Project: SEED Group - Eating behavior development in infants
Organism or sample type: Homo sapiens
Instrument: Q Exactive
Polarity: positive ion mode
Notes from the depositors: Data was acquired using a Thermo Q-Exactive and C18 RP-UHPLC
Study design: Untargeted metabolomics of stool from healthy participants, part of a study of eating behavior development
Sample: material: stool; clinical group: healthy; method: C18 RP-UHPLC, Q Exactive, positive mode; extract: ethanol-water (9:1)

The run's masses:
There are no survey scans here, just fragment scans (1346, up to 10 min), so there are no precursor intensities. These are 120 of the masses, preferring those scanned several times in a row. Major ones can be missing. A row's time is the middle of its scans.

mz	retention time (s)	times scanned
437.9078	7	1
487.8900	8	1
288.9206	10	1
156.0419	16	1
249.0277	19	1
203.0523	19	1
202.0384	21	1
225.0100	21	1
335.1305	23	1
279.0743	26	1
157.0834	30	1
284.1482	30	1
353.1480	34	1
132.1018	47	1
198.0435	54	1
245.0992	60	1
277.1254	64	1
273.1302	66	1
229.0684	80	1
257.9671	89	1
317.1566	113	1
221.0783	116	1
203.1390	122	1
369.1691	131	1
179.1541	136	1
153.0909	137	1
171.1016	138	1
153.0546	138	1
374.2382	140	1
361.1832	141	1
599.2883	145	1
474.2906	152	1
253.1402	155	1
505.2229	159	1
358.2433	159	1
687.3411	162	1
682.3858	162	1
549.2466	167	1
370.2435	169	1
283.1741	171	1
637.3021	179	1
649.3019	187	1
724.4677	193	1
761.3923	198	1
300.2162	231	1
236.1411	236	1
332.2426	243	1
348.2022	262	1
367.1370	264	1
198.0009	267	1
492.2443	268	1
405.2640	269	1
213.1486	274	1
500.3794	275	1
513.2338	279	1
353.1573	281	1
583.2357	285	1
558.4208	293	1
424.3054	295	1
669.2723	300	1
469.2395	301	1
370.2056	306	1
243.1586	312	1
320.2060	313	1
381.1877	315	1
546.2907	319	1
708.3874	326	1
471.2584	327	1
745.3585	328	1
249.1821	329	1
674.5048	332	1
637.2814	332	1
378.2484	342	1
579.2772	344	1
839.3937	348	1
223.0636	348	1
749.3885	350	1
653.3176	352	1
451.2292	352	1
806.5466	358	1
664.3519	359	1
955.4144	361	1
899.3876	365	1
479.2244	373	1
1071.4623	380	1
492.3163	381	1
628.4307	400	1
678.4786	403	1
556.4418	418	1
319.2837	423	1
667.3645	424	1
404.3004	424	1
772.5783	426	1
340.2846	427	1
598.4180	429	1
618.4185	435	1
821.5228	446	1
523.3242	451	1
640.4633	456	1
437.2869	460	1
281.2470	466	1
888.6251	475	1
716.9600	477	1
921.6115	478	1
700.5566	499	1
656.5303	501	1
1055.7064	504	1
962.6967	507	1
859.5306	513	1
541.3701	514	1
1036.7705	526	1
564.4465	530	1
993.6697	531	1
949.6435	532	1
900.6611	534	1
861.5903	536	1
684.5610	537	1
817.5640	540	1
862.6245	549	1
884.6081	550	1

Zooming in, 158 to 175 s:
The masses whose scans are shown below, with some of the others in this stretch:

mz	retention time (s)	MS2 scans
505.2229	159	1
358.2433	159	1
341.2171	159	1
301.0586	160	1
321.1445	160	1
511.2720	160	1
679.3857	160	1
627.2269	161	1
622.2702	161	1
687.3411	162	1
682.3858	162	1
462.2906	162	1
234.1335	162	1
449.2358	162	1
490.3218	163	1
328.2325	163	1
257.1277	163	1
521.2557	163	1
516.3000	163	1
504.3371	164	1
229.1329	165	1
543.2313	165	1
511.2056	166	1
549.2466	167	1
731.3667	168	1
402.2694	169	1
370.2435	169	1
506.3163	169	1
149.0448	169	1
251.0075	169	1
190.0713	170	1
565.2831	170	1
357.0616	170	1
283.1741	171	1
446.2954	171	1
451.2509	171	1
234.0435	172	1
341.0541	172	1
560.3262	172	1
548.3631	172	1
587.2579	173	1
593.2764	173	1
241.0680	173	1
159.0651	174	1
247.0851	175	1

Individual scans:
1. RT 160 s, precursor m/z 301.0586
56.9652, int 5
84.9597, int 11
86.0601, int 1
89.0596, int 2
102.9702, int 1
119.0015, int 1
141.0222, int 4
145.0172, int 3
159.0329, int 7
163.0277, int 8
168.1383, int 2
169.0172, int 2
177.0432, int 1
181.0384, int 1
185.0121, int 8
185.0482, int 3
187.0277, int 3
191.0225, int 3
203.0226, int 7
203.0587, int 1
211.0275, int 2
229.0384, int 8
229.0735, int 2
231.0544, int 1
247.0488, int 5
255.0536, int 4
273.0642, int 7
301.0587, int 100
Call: Reads as metal adduct ion.

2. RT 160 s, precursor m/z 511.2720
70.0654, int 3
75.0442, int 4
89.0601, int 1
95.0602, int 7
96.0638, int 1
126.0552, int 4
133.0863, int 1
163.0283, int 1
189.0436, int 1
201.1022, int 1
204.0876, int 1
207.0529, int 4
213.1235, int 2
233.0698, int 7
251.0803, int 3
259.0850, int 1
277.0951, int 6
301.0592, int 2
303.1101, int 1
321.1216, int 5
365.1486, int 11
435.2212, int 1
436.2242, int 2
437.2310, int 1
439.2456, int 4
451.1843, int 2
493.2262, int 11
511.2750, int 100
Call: Low-mass fragments fit 126.0552 C6H8NO2+, 95.0602 C5H7N2+, 89.0601 C4H9O2+, 75.0442 C3H7O2+, 70.0654 C4H8N+. Often a marker: 70.0654 (proline immonium); isomers are possible.

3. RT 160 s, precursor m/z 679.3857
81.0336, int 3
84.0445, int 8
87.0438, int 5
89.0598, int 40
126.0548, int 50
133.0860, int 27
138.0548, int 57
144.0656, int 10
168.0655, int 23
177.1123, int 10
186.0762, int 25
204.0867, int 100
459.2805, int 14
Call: Ion C28H59N2O16+, likely [M+NH4]+ of C28H55NO16; structure open.
Structure candidates for C28H55NO16 [M+NH4]+, most likely first:
  CC(=O)NC1C(OCCOCCOCCOCCOCCOCCOCCOCCOCCOCCO)OC(CO)C(O)C1O (in silico), p=15%
  CC(=O)NCC1OC(OCCOCCOCCOCCOCCOCCOCCOCCOCCOCCO)C(O)C(O)C1O (in silico), p=3%
  none of these, p=82%
Annotated peaks:
  m/z 459.2805 C20H43O11+
  m/z 204.0867 C8H14NO5+
  m/z 186.0762 C8H12NO4+
  m/z 177.1123 C8H17O4+
  m/z 168.0655 C8H10NO3+
  m/z 144.0656 C6H10NO3+
  m/z 138.0548 C7H8NO2+
  m/z 126.0548 C6H8NO2+
  m/z 89.0598 C4H9O2+
  m/z 87.0438 C4H7O2+
  m/z 84.0445 C4H6NO+

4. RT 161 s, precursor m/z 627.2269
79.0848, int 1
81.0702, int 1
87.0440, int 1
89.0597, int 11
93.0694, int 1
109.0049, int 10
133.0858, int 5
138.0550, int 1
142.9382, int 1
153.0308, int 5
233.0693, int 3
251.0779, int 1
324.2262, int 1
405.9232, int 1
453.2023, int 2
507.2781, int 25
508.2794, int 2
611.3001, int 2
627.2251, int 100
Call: Low-mass fragments fit 138.0550 C7H8NO2+, 89.0597 C4H9O2+, 81.0702 C6H9+. Often a marker: 89.0597 (polyethylene glycol unit); isomers are possible.

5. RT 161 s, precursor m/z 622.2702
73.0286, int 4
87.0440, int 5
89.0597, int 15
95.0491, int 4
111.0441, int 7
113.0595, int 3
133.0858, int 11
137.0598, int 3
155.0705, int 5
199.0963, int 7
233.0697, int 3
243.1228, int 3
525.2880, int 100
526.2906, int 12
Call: Best ion formula, uncertain: C22H49NNaO15S+. This ion alone may not settle the call.
Annotated peaks:
  m/z 525.2880 C22H46NaO12+
  m/z 199.0963 C10H15O4+
  m/z 155.0705 C8H11O3+
  m/z 111.0441 C6H7O2+
  m/z 89.0597 C4H9O2+
  m/z 87.0440 C4H7O2+

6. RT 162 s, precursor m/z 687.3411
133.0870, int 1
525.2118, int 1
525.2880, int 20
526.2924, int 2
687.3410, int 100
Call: Ion C28H56NaO17+, likely [M+Na]+ of C28H56O17; structure open.
Structure candidates for C28H56O17 [M+Na]+, most likely first:
  OCCOCCOCCOCCOCCOCCOCCOCCOCCOCCOCCOC1OC(CO)C(O)C(O)C1O (in silico), p=18%
  none of these, p=82%
Annotated peaks:
  m/z 687.3410 precursor
  m/z 525.2880 C22H46NaO12+

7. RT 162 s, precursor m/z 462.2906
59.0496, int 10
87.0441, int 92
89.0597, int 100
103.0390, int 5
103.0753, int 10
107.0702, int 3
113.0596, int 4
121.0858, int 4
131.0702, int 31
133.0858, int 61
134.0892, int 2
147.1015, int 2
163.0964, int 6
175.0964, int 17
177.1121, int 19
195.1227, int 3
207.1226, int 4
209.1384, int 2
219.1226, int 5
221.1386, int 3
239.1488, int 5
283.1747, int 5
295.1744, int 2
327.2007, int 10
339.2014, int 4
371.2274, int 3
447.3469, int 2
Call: [M+NH4]+ of C19H40O11; a weak lead is OCCOCCOCCOCCOCCOCCOCCOCCOCCOCO or something close to it.
Annotated peaks:
  m/z 327.2007 C14H31O8+
  m/z 283.1747 C12H27O7+
  m/z 239.1488 C10H23O6+
  m/z 219.1226 C10H19O5+
  m/z 177.1121 C8H17O4+
  m/z 175.0964 C8H15O4+
  m/z 163.0964 C7H15O4+
  m/z 131.0702 C6H11O3+
  m/z 103.0753 C5H11O2+
  m/z 103.0390 C4H7O3+
  m/z 89.0597 C4H9O2+
  m/z 87.0441 C4H7O2+
  m/z 59.0496 C3H7O+

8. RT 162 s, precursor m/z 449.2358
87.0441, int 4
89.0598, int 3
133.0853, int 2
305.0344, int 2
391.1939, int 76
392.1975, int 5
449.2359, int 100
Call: Ion C19H38NaO10+, likely [M+Na]+ of C19H38O10; structure open. This ion alone may not settle the call.
Annotated peaks:
  m/z 449.2359 precursor
  m/z 391.1939 C16H32NaO9+
  m/z 89.0598 C4H9O2+
  m/z 87.0441 C4H7O2+

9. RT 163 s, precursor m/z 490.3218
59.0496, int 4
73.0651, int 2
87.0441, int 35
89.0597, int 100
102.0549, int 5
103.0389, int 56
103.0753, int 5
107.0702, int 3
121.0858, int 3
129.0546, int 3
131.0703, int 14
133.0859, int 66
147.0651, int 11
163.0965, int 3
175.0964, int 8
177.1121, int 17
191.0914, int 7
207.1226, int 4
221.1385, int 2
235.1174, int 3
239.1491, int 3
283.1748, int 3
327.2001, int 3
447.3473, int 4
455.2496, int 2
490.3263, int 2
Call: [M+NH4]+ of C21H44O11; best candidate, uncertain: COCCOCCOCCOCCOCCOCCOCCOCCOCCOCCO.
Structure candidates for C21H44O11 [M+NH4]+, most likely first:
  COCCOCCOCCOCCOCCOCCOCCOCCOCCOCCO, p=53%
  none of these, p=47%
Annotated peaks:
  m/z 490.3263 precursor
  m/z 191.0914 C8H15O5+
  m/z 177.1121 C8H17O4+
  m/z 175.0964 C8H15O4+
  m/z 147.0651 C6H11O4+
  m/z 131.0703 C6H11O3+
  m/z 103.0753 C5H11O2+
  m/z 103.0389 C4H7O3+
  m/z 89.0597 C4H9O2+
  m/z 87.0441 C4H7O2+
  m/z 59.0496 C3H7O+

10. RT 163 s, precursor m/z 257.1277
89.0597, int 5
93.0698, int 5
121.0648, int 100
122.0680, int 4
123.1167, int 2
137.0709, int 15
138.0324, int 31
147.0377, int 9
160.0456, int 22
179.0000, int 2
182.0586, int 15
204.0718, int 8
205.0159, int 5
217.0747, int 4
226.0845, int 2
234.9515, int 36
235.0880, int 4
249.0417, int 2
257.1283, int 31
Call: Best ion formula, uncertain: C15H17N2O2+.
Annotated peaks:
  m/z 257.1283 precursor
  m/z 137.0709 C7H9N2O+
  m/z 121.0648 C8H9O+
  m/z 93.0698 C7H9+

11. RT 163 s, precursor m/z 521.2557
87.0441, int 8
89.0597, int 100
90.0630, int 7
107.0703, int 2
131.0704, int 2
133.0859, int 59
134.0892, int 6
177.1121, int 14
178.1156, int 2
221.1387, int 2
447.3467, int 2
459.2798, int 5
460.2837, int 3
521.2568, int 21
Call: Ion C22H42NaO12+, likely [M+Na]+ of C22H42O12; structure open. This ion alone may not settle the call.
Annotated peaks:
  m/z 521.2568 precursor
  m/z 177.1121 C8H17O4+
  m/z 89.0597 C4H9O2+
  m/z 87.0441 C4H7O2+

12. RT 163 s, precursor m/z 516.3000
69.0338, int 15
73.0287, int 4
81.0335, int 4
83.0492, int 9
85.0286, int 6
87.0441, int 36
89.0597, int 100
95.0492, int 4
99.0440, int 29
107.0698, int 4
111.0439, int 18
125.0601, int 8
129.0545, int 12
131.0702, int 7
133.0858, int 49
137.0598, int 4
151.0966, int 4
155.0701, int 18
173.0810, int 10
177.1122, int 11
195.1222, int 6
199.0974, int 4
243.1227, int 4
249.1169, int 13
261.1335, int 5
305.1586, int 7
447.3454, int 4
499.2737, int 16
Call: Elutes with scan 11, and the two masses fit one molecule, C22H42O12, as [M+Na]+ there and [M+NH4]+ here. That would make the ion C22H46NO12+.
Structure candidates for C22H42O12 [M+NH4]+, most likely first:
  OCCOCCOCCOCCOC1COC2C(OCCOCCOCCOCCO)COC12, p=28%
  O=C(CCCCC(=O)OCCOCCOCCOCCO)OCCOCCOCCOCCO, p=6%
  OCCOCCOCCOCCOCCOC1COC2C(OCCOCCOCCO)COC12 (in silico), p=3%
  none of these, p=63%
Annotated peaks:
  m/z 499.2737 C22H43O12+
  m/z 261.1335 C12H21O6+
  m/z 243.1227 C12H19O5+
  m/z 195.1222 C8H19O5+
  m/z 177.1122 C8H17O4+
  m/z 173.0810 C8H13O4+
  m/z 155.0701 C8H11O3+
  m/z 137.0598 C8H9O2+
  m/z 131.0702 C6H11O3+
  m/z 129.0545 C6H9O3+
  m/z 125.0601 C7H9O2+
  m/z 111.0439 C6H7O2+
  m/z 99.0440 C5H7O2+
  m/z 95.0492 C6H7O+
  m/z 89.0597 C4H9O2+
  m/z 87.0441 C4H7O2+
  m/z 85.0286 C4H5O2+
  m/z 83.0492 C5H7O+
  m/z 81.0335 C5H5O+
  m/z 73.0287 C3H5O2+
  m/z 69.0338 C4H5O+

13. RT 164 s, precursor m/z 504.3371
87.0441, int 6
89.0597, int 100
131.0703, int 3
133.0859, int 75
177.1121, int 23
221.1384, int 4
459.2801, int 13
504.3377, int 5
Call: [M+NH4]+ of C22H46O11; best candidate, uncertain: CCOCCOCCOCCOCCOCCOCCOCCOCCOCCOCCO.
Structure candidates for C22H46O11 [M+NH4]+, most likely first:
  CCOCCOCCOCCOCCOCCOCCOCCOCCOCCOCCO, p=64%
  OCCOCCOCCOCCOCCCCOCCOCCOCCOCCOCCO, p=3%
  none of these, p=33%
Annotated peaks:
  m/z 504.3377 precursor
  m/z 459.2801 C20H43O11+
  m/z 177.1121 C8H17O4+
  m/z 89.0597 C4H9O2+
  m/z 87.0441 C4H7O2+

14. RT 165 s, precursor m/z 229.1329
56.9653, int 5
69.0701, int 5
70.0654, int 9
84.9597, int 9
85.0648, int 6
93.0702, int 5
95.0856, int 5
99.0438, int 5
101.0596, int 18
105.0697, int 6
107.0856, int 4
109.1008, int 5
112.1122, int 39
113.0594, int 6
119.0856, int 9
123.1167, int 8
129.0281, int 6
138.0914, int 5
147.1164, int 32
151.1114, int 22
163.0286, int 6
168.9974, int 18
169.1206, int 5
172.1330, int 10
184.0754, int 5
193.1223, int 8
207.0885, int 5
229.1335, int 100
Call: Best ion formula, uncertain: C14H17N2O+.

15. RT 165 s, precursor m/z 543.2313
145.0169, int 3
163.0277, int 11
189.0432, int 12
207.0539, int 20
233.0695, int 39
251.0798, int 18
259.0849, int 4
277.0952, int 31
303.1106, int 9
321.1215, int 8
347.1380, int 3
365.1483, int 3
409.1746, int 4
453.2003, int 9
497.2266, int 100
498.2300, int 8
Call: Best ion formula, uncertain: C26H36N2NaO9+. This ion alone may not settle the call.
Annotated peaks:
  m/z 497.2266 C25H34N2NaO7+
  m/z 321.1215 C17H18N2NaO3+
  m/z 303.1106 C17H16N2NaO2+
  m/z 277.0952 C15H14N2NaO2+
  m/z 259.0849 C15H12N2NaO+
  m/z 251.0798 C13H12N2NaO2+
  m/z 233.0695 C13H10N2NaO+
  m/z 189.0432 C11H6N2Na+

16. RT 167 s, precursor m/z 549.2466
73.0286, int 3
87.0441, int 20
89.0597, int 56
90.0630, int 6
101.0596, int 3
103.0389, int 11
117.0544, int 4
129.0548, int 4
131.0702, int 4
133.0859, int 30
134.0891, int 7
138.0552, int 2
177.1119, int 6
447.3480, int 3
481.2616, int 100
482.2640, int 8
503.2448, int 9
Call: Low-mass fragments fit 103.0389 C4H7O3+, 89.0597 C4H9O2+, 87.0441 C4H7O2+. Often a marker: 89.0597 (polyethylene glycol unit); isomers are possible.

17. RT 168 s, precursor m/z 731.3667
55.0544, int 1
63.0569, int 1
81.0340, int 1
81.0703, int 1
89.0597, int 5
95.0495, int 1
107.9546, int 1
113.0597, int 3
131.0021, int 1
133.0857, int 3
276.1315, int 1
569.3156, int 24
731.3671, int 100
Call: Ion C30H60NaO18+, likely [M+Na]+ of C30H60O18; structure open.
Structure candidates for C30H60O18 [M+Na]+, most likely first:
  OCCOCCOCCOCCOCCOCCOCCOCCOCCOCCOCCOCCOC1OC(CO)C(O)C(O)C1O (in silico), p=16%
  none of these, p=84%
Annotated peaks:
  m/z 731.3671 precursor
  m/z 113.0597 C6H9O2+
  m/z 95.0495 C6H7O+
  m/z 89.0597 C4H9O2+
  m/z 81.0703 C6H9+
  m/z 81.0340 C5H5O+
  m/z 55.0544 C4H7+

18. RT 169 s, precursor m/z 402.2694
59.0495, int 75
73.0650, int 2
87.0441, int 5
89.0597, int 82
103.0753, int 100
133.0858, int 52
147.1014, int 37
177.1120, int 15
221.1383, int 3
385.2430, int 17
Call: Likely COCCOCCOCCOCCOCCOCCOCCOCCO (C17H36O9, [M+NH4]+). Class: Organooxygen compounds.
Structure candidates for C17H36O9 [M+NH4]+, most likely first:
  COCCOCCOCCOCCOCCOCCOCCOCCO, p=76%
  none of these, p=24%
Annotated peaks:
  m/z 385.2430 C17H37O9+
  m/z 177.1120 C8H17O4+
  m/z 147.1014 C7H15O3+
  m/z 103.0753 C5H11O2+
  m/z 89.0597 C4H9O2+
  m/z 87.0441 C4H7O2+
  m/z 59.0495 C3H7O+

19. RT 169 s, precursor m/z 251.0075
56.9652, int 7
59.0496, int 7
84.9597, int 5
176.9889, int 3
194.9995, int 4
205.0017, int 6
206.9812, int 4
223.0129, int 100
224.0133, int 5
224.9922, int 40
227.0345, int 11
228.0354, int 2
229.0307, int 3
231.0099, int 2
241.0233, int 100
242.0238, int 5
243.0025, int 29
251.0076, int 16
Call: Losses from the precursor: CO to 223.0129. Low-mass fragments fit 59.0496 C3H7O+.

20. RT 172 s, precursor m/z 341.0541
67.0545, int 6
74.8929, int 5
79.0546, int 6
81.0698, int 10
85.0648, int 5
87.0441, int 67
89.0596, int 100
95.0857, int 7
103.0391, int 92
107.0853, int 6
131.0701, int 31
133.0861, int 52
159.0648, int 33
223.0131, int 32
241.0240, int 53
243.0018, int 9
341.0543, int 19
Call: Low-mass fragments fit 107.0853 C8H11+, 103.0391 C4H7O3+, 95.0857 C7H11+, 89.0596 C4H9O2+, 87.0441 C4H7O2+, 85.0648 C5H9O+, 81.0698 C6H9+, 79.0546 C6H7+, 67.0545 C5H7+. Often a marker: 89.0596 (polyethylene glycol unit); isomers are possible. Ranked ion formulas (unconfirmed): C12H13N4O6S+, score 0.38.

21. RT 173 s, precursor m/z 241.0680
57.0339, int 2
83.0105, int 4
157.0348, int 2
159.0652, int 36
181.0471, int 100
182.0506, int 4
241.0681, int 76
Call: [M+Na]+ of C9H14O6: triacetin, CC(=O)OCC(COC(C)=O)OC(C)=O. Class: Glycerolipids.
Structure candidates for C9H14O6 [M+Na]+, most likely first:
  triacetin, CC(=O)OCC(COC(C)=O)OC(C)=O, p=91%
  none of these, p=9%
Annotated peaks:
  m/z 241.0681 precursor
  m/z 181.0471 C7H10NaO4+
  m/z 159.0652 C7H11O4+

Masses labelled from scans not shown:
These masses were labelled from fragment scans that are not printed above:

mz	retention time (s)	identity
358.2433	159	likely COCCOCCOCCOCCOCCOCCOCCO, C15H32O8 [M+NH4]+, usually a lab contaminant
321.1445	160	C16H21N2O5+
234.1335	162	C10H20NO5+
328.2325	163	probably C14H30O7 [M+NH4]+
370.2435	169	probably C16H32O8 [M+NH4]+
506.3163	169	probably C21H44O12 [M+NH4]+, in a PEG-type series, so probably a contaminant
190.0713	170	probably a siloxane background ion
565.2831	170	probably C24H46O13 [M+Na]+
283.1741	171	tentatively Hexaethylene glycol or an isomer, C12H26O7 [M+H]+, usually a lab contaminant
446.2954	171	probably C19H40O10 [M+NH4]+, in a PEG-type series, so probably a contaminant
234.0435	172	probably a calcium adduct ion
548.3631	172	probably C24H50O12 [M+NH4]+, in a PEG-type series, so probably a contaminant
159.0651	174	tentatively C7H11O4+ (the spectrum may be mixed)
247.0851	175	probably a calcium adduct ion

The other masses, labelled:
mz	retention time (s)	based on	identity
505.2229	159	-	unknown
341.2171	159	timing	probably [M+H]+ of the molecule that gives 358.2433 (likely COCCOCCOCCOCCOCCOCCOCCO), usually a lab contaminant
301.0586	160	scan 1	probably a metal adduct ion
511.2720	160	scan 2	unknown
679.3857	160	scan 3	probably C28H55NO16 [M+NH4]+
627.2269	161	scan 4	unknown
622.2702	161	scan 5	tentatively C22H49NNaO15S+
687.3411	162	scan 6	probably C28H56O17 [M+Na]+, in a PEG-type series, so probably a contaminant
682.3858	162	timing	probably [M+NH4]+ of the molecule that gives 687.3411 (C28H56O17), in a PEG-type series, so probably a contaminant
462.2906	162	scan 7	tentatively OCCOCCOCCOCCOCCOCCOCCOCCOCCOCO or an isomer, C19H40O11 [M+NH4]+, usually a lab contaminant
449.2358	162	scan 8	probably C19H38O10 [M+Na]+
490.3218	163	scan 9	tentatively COCCOCCOCCOCCOCCOCCOCCOCCOCCOCCO, C21H44O11 [M+NH4]+, usually a lab contaminant
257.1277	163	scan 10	tentatively C15H17N2O2+
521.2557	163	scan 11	probably C22H42O12 [M+Na]+
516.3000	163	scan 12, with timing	probably [M+NH4]+ of the molecule that gives 521.2557 (C22H42O12)
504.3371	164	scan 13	tentatively CCOCCOCCOCCOCCOCCOCCOCCOCCOCCOCCO, C22H46O11 [M+NH4]+, usually a lab contaminant
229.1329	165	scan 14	tentatively C14H17N2O+
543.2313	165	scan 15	tentatively C26H36N2NaO9+
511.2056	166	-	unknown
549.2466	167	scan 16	unknown
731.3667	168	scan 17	probably C30H60O18 [M+Na]+, in a PEG-type series, so probably a contaminant
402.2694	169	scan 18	likely COCCOCCOCCOCCOCCOCCOCCOCCO, C17H36O9 [M+NH4]+, usually a lab contaminant
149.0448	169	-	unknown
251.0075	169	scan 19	unknown
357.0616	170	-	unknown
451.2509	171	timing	probably [M+Na]+ of the molecule that gives 446.2954 (C19H40O10), in a PEG-type series, so probably a contaminant
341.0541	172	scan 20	unknown
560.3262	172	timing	probably [M+NH4]+ of the molecule that gives 565.2831 (C24H46O13)
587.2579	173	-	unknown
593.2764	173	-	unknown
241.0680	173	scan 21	triacetin, C9H14O6 [M+Na]+

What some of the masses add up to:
- At 159 s, 2 masses probably come from one molecule, likely COCCOCCOCCOCCOCCOCCOCCO (C15H32O8), usually a lab contaminant: 358.2433 [M+NH4]+ and 341.2171 [M+H]+.
- At 162 s, 2 masses probably come from one molecule, C28H56O17, in a PEG-type series, so probably a contaminant: 687.3411 [M+Na]+ and 682.3858 [M+NH4]+.
- At 163 s, 2 masses probably come from one molecule, C22H42O12: 521.2557 [M+Na]+ and 516.3000 [M+NH4]+.
- At 170 s, 2 masses probably come from one molecule, C24H46O13: 565.2831 [M+Na]+ and 560.3262 [M+NH4]+.
- At 171 s, 2 masses probably come from one molecule, C19H40O10, in a PEG-type series, so probably a contaminant: 446.2954 [M+NH4]+ and 451.2509 [M+Na]+.